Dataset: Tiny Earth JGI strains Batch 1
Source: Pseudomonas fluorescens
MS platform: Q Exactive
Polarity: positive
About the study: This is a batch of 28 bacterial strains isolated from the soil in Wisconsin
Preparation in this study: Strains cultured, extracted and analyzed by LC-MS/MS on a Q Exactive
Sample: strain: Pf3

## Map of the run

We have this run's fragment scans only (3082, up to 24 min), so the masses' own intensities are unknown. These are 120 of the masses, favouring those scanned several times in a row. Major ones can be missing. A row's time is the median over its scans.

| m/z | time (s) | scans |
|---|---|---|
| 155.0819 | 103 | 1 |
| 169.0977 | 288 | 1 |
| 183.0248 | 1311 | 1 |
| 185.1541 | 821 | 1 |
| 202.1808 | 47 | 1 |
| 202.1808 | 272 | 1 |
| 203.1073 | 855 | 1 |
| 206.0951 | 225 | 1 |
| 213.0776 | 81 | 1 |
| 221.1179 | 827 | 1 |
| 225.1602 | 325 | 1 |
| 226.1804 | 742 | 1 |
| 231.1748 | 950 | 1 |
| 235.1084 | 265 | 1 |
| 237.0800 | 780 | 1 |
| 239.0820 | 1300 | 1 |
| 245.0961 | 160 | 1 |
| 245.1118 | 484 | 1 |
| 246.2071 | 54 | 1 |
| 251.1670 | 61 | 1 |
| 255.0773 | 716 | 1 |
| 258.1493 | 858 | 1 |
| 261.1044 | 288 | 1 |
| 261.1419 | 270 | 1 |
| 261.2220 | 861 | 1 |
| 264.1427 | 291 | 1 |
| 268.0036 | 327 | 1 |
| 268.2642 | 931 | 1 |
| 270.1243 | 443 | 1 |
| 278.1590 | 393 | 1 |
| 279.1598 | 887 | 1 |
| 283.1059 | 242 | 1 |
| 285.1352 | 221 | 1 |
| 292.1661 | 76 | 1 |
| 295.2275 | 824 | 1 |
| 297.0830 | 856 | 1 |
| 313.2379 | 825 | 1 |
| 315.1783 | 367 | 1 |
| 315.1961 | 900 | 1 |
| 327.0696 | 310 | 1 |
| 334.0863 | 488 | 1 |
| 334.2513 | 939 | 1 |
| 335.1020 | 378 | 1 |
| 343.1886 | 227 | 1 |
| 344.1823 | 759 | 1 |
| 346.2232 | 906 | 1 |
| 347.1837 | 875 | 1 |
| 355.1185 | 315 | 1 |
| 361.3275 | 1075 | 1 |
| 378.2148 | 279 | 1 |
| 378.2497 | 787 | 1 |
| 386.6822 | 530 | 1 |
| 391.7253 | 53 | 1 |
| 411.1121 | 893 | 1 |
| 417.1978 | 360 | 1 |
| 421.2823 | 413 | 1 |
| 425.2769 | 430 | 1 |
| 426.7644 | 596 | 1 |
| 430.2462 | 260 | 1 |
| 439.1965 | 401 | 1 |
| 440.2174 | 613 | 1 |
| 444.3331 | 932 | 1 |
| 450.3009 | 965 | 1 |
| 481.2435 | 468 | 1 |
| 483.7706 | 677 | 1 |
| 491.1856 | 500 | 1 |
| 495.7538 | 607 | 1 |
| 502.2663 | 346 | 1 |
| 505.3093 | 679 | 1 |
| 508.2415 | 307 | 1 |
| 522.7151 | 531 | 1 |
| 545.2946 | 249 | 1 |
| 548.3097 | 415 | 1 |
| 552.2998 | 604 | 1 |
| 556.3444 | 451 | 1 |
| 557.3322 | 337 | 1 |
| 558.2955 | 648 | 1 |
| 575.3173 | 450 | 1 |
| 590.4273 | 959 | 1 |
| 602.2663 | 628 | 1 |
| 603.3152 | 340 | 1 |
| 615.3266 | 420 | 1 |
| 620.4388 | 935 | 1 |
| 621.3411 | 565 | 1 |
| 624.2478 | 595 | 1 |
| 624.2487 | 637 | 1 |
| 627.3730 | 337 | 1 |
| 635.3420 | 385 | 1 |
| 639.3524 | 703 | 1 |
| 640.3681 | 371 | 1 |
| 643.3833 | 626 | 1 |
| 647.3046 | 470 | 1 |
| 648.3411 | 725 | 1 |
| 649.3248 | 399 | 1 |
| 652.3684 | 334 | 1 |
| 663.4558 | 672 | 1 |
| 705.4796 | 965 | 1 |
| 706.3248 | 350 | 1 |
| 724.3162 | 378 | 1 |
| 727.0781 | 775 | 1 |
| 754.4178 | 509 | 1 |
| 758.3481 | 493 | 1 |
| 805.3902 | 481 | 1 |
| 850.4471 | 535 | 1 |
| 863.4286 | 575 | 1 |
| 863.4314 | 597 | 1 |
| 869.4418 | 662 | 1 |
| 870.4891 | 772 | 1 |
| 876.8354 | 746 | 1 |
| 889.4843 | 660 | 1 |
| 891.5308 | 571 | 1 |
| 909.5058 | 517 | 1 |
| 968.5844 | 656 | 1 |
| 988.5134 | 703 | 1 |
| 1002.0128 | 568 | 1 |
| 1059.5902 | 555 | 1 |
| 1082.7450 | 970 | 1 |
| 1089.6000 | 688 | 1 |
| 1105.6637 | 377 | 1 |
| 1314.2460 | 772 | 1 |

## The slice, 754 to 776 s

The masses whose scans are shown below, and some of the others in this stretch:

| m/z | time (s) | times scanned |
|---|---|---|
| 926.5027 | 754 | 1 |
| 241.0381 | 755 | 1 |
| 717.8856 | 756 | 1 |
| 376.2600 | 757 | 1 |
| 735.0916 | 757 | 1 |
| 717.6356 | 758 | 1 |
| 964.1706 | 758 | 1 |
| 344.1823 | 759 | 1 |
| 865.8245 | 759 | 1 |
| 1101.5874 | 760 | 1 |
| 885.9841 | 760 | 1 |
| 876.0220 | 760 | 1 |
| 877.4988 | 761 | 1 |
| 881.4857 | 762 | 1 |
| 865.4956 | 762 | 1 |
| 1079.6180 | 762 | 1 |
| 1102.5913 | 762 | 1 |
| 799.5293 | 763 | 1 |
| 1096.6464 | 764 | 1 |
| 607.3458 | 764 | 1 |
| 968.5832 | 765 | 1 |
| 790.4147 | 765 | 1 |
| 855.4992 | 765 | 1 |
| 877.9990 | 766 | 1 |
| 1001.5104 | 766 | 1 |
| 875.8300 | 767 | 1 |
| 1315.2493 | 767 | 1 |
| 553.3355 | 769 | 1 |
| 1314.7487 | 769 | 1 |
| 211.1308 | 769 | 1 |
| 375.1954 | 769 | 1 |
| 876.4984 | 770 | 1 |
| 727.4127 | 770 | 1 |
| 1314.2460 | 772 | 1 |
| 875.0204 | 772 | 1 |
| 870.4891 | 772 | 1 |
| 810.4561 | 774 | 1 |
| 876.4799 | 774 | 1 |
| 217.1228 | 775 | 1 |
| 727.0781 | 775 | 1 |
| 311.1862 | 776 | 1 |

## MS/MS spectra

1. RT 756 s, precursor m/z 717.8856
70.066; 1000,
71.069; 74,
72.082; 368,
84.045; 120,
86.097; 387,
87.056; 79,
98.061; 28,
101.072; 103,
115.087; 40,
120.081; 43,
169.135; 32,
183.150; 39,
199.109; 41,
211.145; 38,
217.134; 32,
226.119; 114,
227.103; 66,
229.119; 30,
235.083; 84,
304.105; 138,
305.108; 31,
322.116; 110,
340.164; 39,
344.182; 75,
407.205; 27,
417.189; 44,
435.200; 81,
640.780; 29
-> By mass alone: 101.072 C4H9N2O+, 87.056 C3H7N2O+, 86.097 C5H12N+, 84.045 C4H6NO+. Often a marker: 86.097 (leucine or isoleucine immonium); isomers are possible.

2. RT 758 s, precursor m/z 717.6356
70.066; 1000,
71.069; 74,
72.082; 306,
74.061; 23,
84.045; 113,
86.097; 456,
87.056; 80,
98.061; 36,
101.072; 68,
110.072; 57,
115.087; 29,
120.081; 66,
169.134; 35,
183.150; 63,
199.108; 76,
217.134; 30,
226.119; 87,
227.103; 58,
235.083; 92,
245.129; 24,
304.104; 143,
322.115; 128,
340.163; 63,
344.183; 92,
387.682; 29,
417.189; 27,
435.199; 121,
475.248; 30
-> By mass alone: 120.081 C8H10N+, 110.072 C5H8N3+, 101.072 C4H9N2O+, 87.056 C3H7N2O+, 86.097 C5H12N+, 84.045 C4H6NO+. Often a marker: 86.097 (leucine or isoleucine immonium); isomers are possible.

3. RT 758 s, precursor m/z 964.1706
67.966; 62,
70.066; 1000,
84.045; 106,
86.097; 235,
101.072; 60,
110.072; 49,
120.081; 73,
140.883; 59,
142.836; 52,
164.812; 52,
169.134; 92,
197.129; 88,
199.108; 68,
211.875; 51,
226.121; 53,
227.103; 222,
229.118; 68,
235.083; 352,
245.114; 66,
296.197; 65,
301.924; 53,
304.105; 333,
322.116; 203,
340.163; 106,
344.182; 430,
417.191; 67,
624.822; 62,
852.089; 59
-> By mass alone: 169.134 C9H17N2O+, 120.081 C8H10N+, 101.072 C4H9N2O+, 86.097 C5H12N+, 84.045 C4H6NO+. Often a marker: 86.097 (leucine or isoleucine immonium); isomers are possible.

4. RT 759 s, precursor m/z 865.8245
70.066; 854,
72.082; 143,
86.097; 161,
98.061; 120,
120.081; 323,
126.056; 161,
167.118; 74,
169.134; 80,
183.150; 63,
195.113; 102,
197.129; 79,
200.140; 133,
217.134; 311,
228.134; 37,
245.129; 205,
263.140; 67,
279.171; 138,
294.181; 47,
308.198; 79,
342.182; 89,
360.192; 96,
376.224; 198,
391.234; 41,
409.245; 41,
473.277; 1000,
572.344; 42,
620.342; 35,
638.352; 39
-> By mass alone: 169.134 C9H17N2O+, 167.118 C9H15N2O+, 126.056 C6H8NO2+, 120.081 C8H10N+, 98.061 C5H8NO+, 86.097 C5H12N+. Often a marker: 120.081 (phenylalanine immonium), 86.097 (leucine or isoleucine immonium); isomers are possible.

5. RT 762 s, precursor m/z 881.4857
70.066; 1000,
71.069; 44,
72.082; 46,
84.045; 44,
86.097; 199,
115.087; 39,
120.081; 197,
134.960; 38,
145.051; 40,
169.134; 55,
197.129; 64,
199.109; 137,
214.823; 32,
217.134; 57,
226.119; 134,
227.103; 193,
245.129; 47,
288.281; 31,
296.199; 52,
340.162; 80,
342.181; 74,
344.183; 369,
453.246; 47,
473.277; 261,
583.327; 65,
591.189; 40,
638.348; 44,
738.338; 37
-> By mass alone: 169.134 C9H17N2O+, 120.081 C8H10N+, 86.097 C5H12N+. Often a marker: 120.081 (phenylalanine immonium), 86.097 (leucine or isoleucine immonium); isomers are possible.

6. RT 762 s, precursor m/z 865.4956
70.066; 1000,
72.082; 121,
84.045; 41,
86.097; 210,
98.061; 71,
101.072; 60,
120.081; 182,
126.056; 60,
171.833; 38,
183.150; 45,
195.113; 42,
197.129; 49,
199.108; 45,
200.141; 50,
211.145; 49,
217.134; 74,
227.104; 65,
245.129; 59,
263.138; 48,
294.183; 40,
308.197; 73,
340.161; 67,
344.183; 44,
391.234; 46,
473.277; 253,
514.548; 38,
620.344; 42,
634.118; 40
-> By mass alone: 126.056 C6H8NO2+, 120.081 C8H10N+, 101.072 C4H9N2O+, 98.061 C5H8NO+, 86.097 C5H12N+. Often a marker: 120.081 (phenylalanine immonium), 86.097 (leucine or isoleucine immonium); isomers are possible.

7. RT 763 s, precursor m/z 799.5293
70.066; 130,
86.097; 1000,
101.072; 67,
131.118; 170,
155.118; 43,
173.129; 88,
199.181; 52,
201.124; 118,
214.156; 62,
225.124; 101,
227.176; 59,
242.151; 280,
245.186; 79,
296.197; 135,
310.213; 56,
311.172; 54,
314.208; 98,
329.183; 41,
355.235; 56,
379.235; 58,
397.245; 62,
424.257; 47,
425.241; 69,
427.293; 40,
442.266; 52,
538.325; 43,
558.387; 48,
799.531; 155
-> By mass alone: 173.129 C8H17N2O2+, 131.118 C6H15N2O+, 101.072 C4H9N2O+, 86.097 C5H12N+. Often a marker: 86.097 (leucine or isoleucine immonium); isomers are possible.

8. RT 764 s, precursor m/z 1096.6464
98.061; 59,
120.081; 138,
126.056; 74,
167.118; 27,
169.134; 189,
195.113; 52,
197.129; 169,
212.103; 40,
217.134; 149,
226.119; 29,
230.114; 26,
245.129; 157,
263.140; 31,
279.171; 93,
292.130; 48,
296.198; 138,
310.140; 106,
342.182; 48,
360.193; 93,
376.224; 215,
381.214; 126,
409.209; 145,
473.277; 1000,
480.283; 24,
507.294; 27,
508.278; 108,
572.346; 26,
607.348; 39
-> Best ion formula, uncertain: C54H86N11O13+. Confidence 0.57.
Annotated peaks:
  m/z 376.224 C20H30N3O4+
  m/z 360.193 C19H26N3O4+
  m/z 310.140 C14H20N3O5+
  m/z 296.198 C15H26N3O3+
  m/z 292.130 C14H18N3O4+
  m/z 279.171 C15H23N2O3+
  m/z 245.129 C14H17N2O2+
  m/z 217.134 C13H17N2O+
  m/z 212.103 C9H14N3O3+
  m/z 197.129 C10H17N2O2+
  m/z 195.113 C10H15N2O2+
  m/z 169.134 C9H17N2O+
  m/z 126.056 C6H8NO2+
  m/z 120.081 C8H10N+
  m/z 98.061 C5H8NO+

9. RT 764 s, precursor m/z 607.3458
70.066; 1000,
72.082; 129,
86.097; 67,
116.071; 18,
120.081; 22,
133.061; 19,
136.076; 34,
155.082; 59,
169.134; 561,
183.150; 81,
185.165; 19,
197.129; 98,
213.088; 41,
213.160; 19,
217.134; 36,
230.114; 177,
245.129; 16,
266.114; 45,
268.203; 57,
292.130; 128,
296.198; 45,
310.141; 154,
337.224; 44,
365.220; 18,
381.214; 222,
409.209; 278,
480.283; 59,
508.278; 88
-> Best ion formula, uncertain: C29H47N6O8+. Confidence 0.68.
Annotated peaks:
  m/z 508.278 C24H38N5O7+
  m/z 480.283 C23H38N5O6+
  m/z 409.209 C19H29N4O6+
  m/z 381.214 C18H29N4O5+
  m/z 337.224 C17H29N4O3+
  m/z 310.141 C14H20N3O5+
  m/z 296.198 C15H26N3O3+
  m/z 292.130 C14H18N3O4+
  m/z 268.203 C14H26N3O2+
  m/z 266.114 C12H16N3O4+
  m/z 230.114 C9H16N3O4+
  m/z 213.088 C9H13N2O4+
  m/z 197.129 C10H17N2O2+
  m/z 183.150 C10H19N2O+
  m/z 169.134 C9H17N2O+
  m/z 155.082 C7H11N2O2+
  m/z 86.097 C5H12N+
  m/z 72.082 C4H10N+
  m/z 70.066 C4H8N+

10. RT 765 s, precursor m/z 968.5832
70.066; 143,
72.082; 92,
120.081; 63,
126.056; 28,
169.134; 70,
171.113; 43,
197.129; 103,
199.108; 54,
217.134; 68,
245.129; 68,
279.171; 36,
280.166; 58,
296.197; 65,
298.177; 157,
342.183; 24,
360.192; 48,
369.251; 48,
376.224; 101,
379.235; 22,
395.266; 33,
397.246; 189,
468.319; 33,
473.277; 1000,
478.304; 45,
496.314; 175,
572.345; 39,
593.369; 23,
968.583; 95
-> [M+H]+ of C49H77N9O11; a weak lead is CC(C)CC(NC(=O)C(Cc1ccccc1)NC(=O)C1CCCN1C(=O)C1CCCN1C(=O)C(NC(=O)C(NC(=O)C(NC(=O)C1CCCN1C(=O)C(N)C(C)O)C(C)C)C(C)C)C(C)C)C(=O)O or something close to it. Confidence 0.51. Likely class: Polypeptides.
Annotated peaks:
  m/z 968.583 precursor
  m/z 376.224 C20H30N3O4+
  m/z 298.177 C14H24N3O4+
  m/z 296.197 C15H26N3O3+
  m/z 280.166 C14H22N3O3+
  m/z 245.129 C14H17N2O2+
  m/z 217.134 C13H17N2O+
  m/z 199.108 C9H15N2O3+
  m/z 197.129 C10H17N2O2+
  m/z 171.113 C8H15N2O2+
  m/z 169.134 C9H17N2O+
  m/z 120.081 C8H10N+
  m/z 72.082 C4H10N+
  m/z 70.066 C4H8N+
Structure candidates for C49H77N9O11 [M+H]+, most likely first:
  CC(C)CC(NC(=O)C(Cc1ccccc1)NC(=O)C1CCCN1C(=O)C1CCCN1C(=O)C(NC(=O)C(NC(=O)C(NC(=O)C1CCCN1C(=O)C(N)C(C)O)C(C)C)C(C)C)C(C)C)C(=O)O 29%
  other 71%

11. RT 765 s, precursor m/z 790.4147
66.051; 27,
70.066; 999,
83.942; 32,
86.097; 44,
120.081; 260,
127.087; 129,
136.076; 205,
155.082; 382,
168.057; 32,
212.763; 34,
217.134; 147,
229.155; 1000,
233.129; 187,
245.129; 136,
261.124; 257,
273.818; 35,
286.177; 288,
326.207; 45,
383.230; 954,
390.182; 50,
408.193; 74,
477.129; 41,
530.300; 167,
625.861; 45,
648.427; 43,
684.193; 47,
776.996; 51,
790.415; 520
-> [M+H]+ of C41H55N7O9; a weak lead is CCC(C)C(NC(=O)C1CCCN1C(=O)CNC(=O)C1CCCN1C(=O)C(Cc1ccccc1)NC(=O)C1CCCN1C(=O)C(N)Cc1ccc(O)cc1)C(=O)O or something close to it. Confidence 0.68.
Annotated peaks:
  m/z 790.415 precursor
  m/z 530.300 C27H40N5O6+
  m/z 408.193 C23H26N3O4+
  m/z 390.182 C23H24N3O3+
  m/z 286.177 C13H24N3O4+
  m/z 261.124 C14H17N2O3+
  m/z 245.129 C14H17N2O2+
  m/z 233.129 C13H17N2O2+
  m/z 229.155 C11H21N2O3+
  m/z 217.134 C13H17N2O+
  m/z 155.082 C7H11N2O2+
  m/z 136.076 C8H10NO+
  m/z 127.087 C6H11N2O+
  m/z 120.081 C8H10N+
  m/z 86.097 C5H12N+
  m/z 70.066 C4H8N+

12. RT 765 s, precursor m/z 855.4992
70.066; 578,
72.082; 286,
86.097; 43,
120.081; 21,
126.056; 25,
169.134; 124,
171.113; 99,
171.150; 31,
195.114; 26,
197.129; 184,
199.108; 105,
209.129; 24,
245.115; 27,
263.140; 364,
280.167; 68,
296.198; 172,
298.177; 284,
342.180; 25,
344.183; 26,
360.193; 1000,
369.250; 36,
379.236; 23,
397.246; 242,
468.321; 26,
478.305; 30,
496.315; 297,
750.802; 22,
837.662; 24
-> [M+H]+ of C43H66N8O10; a weak lead is CC(C)C(NC(=O)C(NC(=O)C1CCCN1C(=O)C(N)C(C)O)C(C)C)C(=O)NC(C(=O)N1CCCC1C(=O)N1CCCC1C(=O)NC(Cc1ccccc1)C(=O)O)C(C)C or something close to it. Confidence 0.51. Likely class: Polypeptides.
Annotated peaks:
  m/z 360.193 C19H26N3O4+
  m/z 298.177 C14H24N3O4+
  m/z 296.198 C15H26N3O3+
  m/z 280.167 C14H22N3O3+
  m/z 263.140 C14H19N2O3+
  m/z 199.108 C9H15N2O3+
  m/z 197.129 C10H17N2O2+
  m/z 171.113 C8H15N2O2+
  m/z 169.134 C9H17N2O+
  m/z 86.097 C5H12N+
  m/z 72.082 C4H10N+
  m/z 70.066 C4H8N+

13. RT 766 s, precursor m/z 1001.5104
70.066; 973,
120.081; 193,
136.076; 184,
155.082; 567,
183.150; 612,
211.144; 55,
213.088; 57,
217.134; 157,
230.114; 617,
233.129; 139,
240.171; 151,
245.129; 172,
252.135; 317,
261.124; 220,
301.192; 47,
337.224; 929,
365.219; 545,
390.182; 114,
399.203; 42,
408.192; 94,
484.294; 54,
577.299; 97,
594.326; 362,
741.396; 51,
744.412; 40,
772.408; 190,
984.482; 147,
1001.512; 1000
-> [M+H]+ of C50H68N10O12; a weak lead is CCC(C)C(NC(=O)C1CCCN1C(=O)CNC(=O)C1CCCN1C(=O)C(Cc1ccccc1)NC(=O)C1CCCN1C(=O)C(N)Cc1ccc(O)cc1)C(=O)N1CCCC1C(=O)NC(CC(N)=O)C(=O)O or something close to it. Confidence 0.51.
Annotated peaks:
  m/z 1001.512 precursor
  m/z 741.396 C36H53N8O9+
  m/z 399.203 C20H31O8+
  m/z 390.182 C23H24N3O3+
  m/z 301.192 C18H25N2O2+
  m/z 261.124 C14H17N2O3+
  m/z 252.135 C12H18N3O3+
  m/z 245.129 C14H17N2O2+
  m/z 240.171 C12H22N3O2+
  m/z 233.129 C13H17N2O2+
  m/z 230.114 C9H16N3O4+
  m/z 217.134 C13H17N2O+
  m/z 213.088 C9H13N2O4+
  m/z 211.144 C11H19N2O2+
  m/z 183.150 C10H19N2O+
  m/z 155.082 C7H11N2O2+
  m/z 136.076 C8H10NO+
  m/z 120.081 C8H10N+
  m/z 70.066 C4H8N+
Structure candidates for C50H68N10O12 [M+H]+, most likely first:
  CCC(C)C(NC(=O)C1CCCN1C(=O)CNC(=O)C1CCCN1C(=O)C(Cc1ccccc1)NC(=O)C1CCCN1C(=O)C(N)Cc1ccc(O)cc1)C(=O)N1CCCC1C(=O)NC(CC(N)=O)C(=O)O 41%
  other 59%

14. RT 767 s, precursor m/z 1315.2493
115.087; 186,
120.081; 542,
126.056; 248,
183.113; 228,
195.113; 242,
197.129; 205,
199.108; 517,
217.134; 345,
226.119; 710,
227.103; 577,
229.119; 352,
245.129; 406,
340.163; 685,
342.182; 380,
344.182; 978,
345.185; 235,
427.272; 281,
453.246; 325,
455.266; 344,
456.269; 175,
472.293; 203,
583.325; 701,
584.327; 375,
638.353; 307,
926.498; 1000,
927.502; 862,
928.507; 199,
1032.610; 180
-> By mass alone: 126.056 C6H8NO2+, 120.081 C8H10N+, 115.087 C5H11N2O+. Often a marker: 120.081 (phenylalanine immonium); isomers are possible.

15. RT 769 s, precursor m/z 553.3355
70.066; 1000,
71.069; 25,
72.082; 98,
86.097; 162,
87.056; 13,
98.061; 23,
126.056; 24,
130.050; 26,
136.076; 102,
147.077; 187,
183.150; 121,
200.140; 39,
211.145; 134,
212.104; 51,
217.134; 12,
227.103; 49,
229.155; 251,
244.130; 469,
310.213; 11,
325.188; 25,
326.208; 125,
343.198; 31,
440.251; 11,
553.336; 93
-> [M+H]+ of C26H44N6O7; a weak lead is CC(C)CC(N)C(=O)N1CCCC1C(=O)NC(C(=O)N1CCCC1C(=O)NC(CCC(N)=O)C(=O)O)C(C)C or something close to it. Confidence 0.52.
Annotated peaks:
  m/z 553.336 precursor
  m/z 326.208 C16H28N3O4+
  m/z 244.130 C10H18N3O4+
  m/z 229.155 C11H21N2O3+
  m/z 227.103 C10H15N2O4+
  m/z 212.104 C9H14N3O3+
  m/z 211.145 C11H19N2O2+
  m/z 183.150 C10H19N2O+
  m/z 147.077 C5H11N2O3+
  m/z 136.076 C8H10NO+
  m/z 86.097 C5H12N+
  m/z 72.082 C4H10N+
  m/z 70.066 C4H8N+
Structure candidates for C26H44N6O7 [M+H]+, most likely first:
  CC(C)CC(N)C(=O)N1CCCC1C(=O)NC(C(=O)N1CCCC1C(=O)NC(CCC(N)=O)C(=O)O)C(C)C 32%
  other 68%

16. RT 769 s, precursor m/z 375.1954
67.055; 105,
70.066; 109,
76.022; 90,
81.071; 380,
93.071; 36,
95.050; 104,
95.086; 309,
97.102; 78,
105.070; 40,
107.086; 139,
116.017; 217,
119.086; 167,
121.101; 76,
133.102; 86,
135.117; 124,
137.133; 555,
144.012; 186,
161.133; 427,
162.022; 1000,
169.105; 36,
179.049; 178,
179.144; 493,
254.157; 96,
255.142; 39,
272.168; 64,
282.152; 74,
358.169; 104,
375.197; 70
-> Best ion formula, uncertain: C17H31N2O5S+. Confidence 0.62.
Annotated peaks:
  m/z 375.197 precursor
  m/z 358.169 C17H28NO5S+
  m/z 272.168 C14H26NO2S+
  m/z 254.157 C14H24NOS+
  m/z 179.144 C12H19O+
  m/z 162.022 C5H8NO3S+
  m/z 161.133 C12H17+
  m/z 144.012 C5H6NO2S+
  m/z 137.133 C10H17+
  m/z 135.117 C10H15+
  m/z 133.102 C10H13+
  m/z 121.101 C9H13+
  m/z 119.086 C9H11+
  m/z 116.017 C4H6NOS+
  m/z 107.086 C8H11+
  m/z 105.070 C8H9+
  m/z 97.102 C7H13+
  m/z 95.086 C7H11+
  m/z 95.050 C6H7O+
  m/z 81.071 C6H9+
  m/z 76.022 C2H6NS+
  m/z 70.066 C4H8N+
  m/z 67.055 C5H7+

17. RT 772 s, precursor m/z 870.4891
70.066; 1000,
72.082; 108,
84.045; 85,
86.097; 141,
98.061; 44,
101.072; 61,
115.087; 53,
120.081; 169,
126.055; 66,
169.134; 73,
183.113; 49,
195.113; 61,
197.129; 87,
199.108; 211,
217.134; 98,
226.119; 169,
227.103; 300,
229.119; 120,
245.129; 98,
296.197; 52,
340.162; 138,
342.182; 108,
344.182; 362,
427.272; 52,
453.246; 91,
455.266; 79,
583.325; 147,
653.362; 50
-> By mass alone: 169.134 C9H17N2O+, 126.055 C6H8NO2+, 120.081 C8H10N+, 115.087 C5H11N2O+, 101.072 C4H9N2O+, 86.097 C5H12N+, 84.045 C4H6NO+. Often a marker: 120.081 (phenylalanine immonium); isomers are possible.

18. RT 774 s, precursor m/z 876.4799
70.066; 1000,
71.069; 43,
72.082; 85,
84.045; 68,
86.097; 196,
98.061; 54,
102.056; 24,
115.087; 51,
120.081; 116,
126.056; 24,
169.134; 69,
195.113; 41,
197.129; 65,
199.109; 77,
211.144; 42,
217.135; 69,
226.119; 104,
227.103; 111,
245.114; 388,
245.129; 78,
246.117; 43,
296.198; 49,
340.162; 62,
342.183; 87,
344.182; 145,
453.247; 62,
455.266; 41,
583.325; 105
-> By mass alone: 169.134 C9H17N2O+, 120.081 C8H10N+, 115.087 C5H11N2O+, 98.061 C5H8NO+, 86.097 C5H12N+, 84.045 C4H6NO+. Often a marker: 86.097 (leucine or isoleucine immonium); isomers are possible.

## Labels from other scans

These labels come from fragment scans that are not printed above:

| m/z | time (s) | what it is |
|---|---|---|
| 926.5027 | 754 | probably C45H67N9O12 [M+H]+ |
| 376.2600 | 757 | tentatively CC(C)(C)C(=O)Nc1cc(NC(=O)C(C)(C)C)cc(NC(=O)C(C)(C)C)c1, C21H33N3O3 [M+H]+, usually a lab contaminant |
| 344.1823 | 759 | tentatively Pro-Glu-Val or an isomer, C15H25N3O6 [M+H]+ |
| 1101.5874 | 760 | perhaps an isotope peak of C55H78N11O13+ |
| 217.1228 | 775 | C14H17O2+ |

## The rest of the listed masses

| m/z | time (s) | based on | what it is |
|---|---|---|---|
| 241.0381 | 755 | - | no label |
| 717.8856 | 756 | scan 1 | no label |
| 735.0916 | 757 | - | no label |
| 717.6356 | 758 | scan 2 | no label |
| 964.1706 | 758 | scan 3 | no label |
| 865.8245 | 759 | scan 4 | no label |
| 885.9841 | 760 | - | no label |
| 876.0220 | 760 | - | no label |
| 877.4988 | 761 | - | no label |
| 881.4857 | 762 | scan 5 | no label |
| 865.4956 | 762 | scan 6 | no label |
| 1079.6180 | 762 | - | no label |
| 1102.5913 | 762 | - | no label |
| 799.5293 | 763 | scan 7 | no label |
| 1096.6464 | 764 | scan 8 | tentatively C54H86N11O13+ |
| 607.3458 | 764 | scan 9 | tentatively C29H47N6O8+ |
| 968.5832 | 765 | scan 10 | tentatively CC(C)CC(NC(=O)C(Cc1ccccc1)NC(=O)C1CCCN1C(=O)C1CCCN1C(=O)C(NC(=O)C(NC(=O)C(NC(=O)C1CCCN1C(=O)C(N)C(C)O)C(C)C)C(C)C)C(C)C)C(=O)O or an isomer, C49H77N9O11 [M+H]+ |
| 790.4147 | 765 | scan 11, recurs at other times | tentatively CCC(C)C(NC(=O)C1CCCN1C(=O)CNC(=O)C1CCCN1C(=O)C(Cc1ccccc1)NC(=O)C1CCCN1C(=O)C(N)Cc1ccc(O)cc1)C(=O)O or an isomer, C41H55N7O9 [M+H]+ (perhaps background, or a peak's tail) |
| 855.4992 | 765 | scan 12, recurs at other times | tentatively CC(C)C(NC(=O)C(NC(=O)C1CCCN1C(=O)C(N)C(C)O)C(C)C)C(=O)NC(C(=O)N1CCCC1C(=O)N1CCCC1C(=O)NC(Cc1ccccc1)C(=O)O)C(C)C or an isomer, C43H66N8O10 [M+H]+ (perhaps background, or a peak's tail) |
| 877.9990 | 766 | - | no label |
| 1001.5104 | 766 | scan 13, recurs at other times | tentatively CCC(C)C(NC(=O)C1CCCN1C(=O)CNC(=O)C1CCCN1C(=O)C(Cc1ccccc1)NC(=O)C1CCCN1C(=O)C(N)Cc1ccc(O)cc1)C(=O)N1CCCC1C(=O)NC(CC(N)=O)C(=O)O or an isomer, C50H68N10O12 [M+H]+ (perhaps background, or a peak's tail) |
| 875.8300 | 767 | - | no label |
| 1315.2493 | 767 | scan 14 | no label |
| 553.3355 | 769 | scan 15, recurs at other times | tentatively CC(C)CC(N)C(=O)N1CCCC1C(=O)NC(C(=O)N1CCCC1C(=O)NC(CCC(N)=O)C(=O)O)C(C)C or an isomer, C26H44N6O7 [M+H]+ (perhaps background, or a peak's tail) |
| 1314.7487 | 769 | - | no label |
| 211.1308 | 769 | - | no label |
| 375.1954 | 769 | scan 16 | tentatively C17H31N2O5S+ |
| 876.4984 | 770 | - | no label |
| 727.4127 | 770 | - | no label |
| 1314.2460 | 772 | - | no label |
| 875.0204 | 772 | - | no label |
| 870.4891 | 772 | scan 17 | no label |
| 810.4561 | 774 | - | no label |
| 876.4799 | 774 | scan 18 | no label |
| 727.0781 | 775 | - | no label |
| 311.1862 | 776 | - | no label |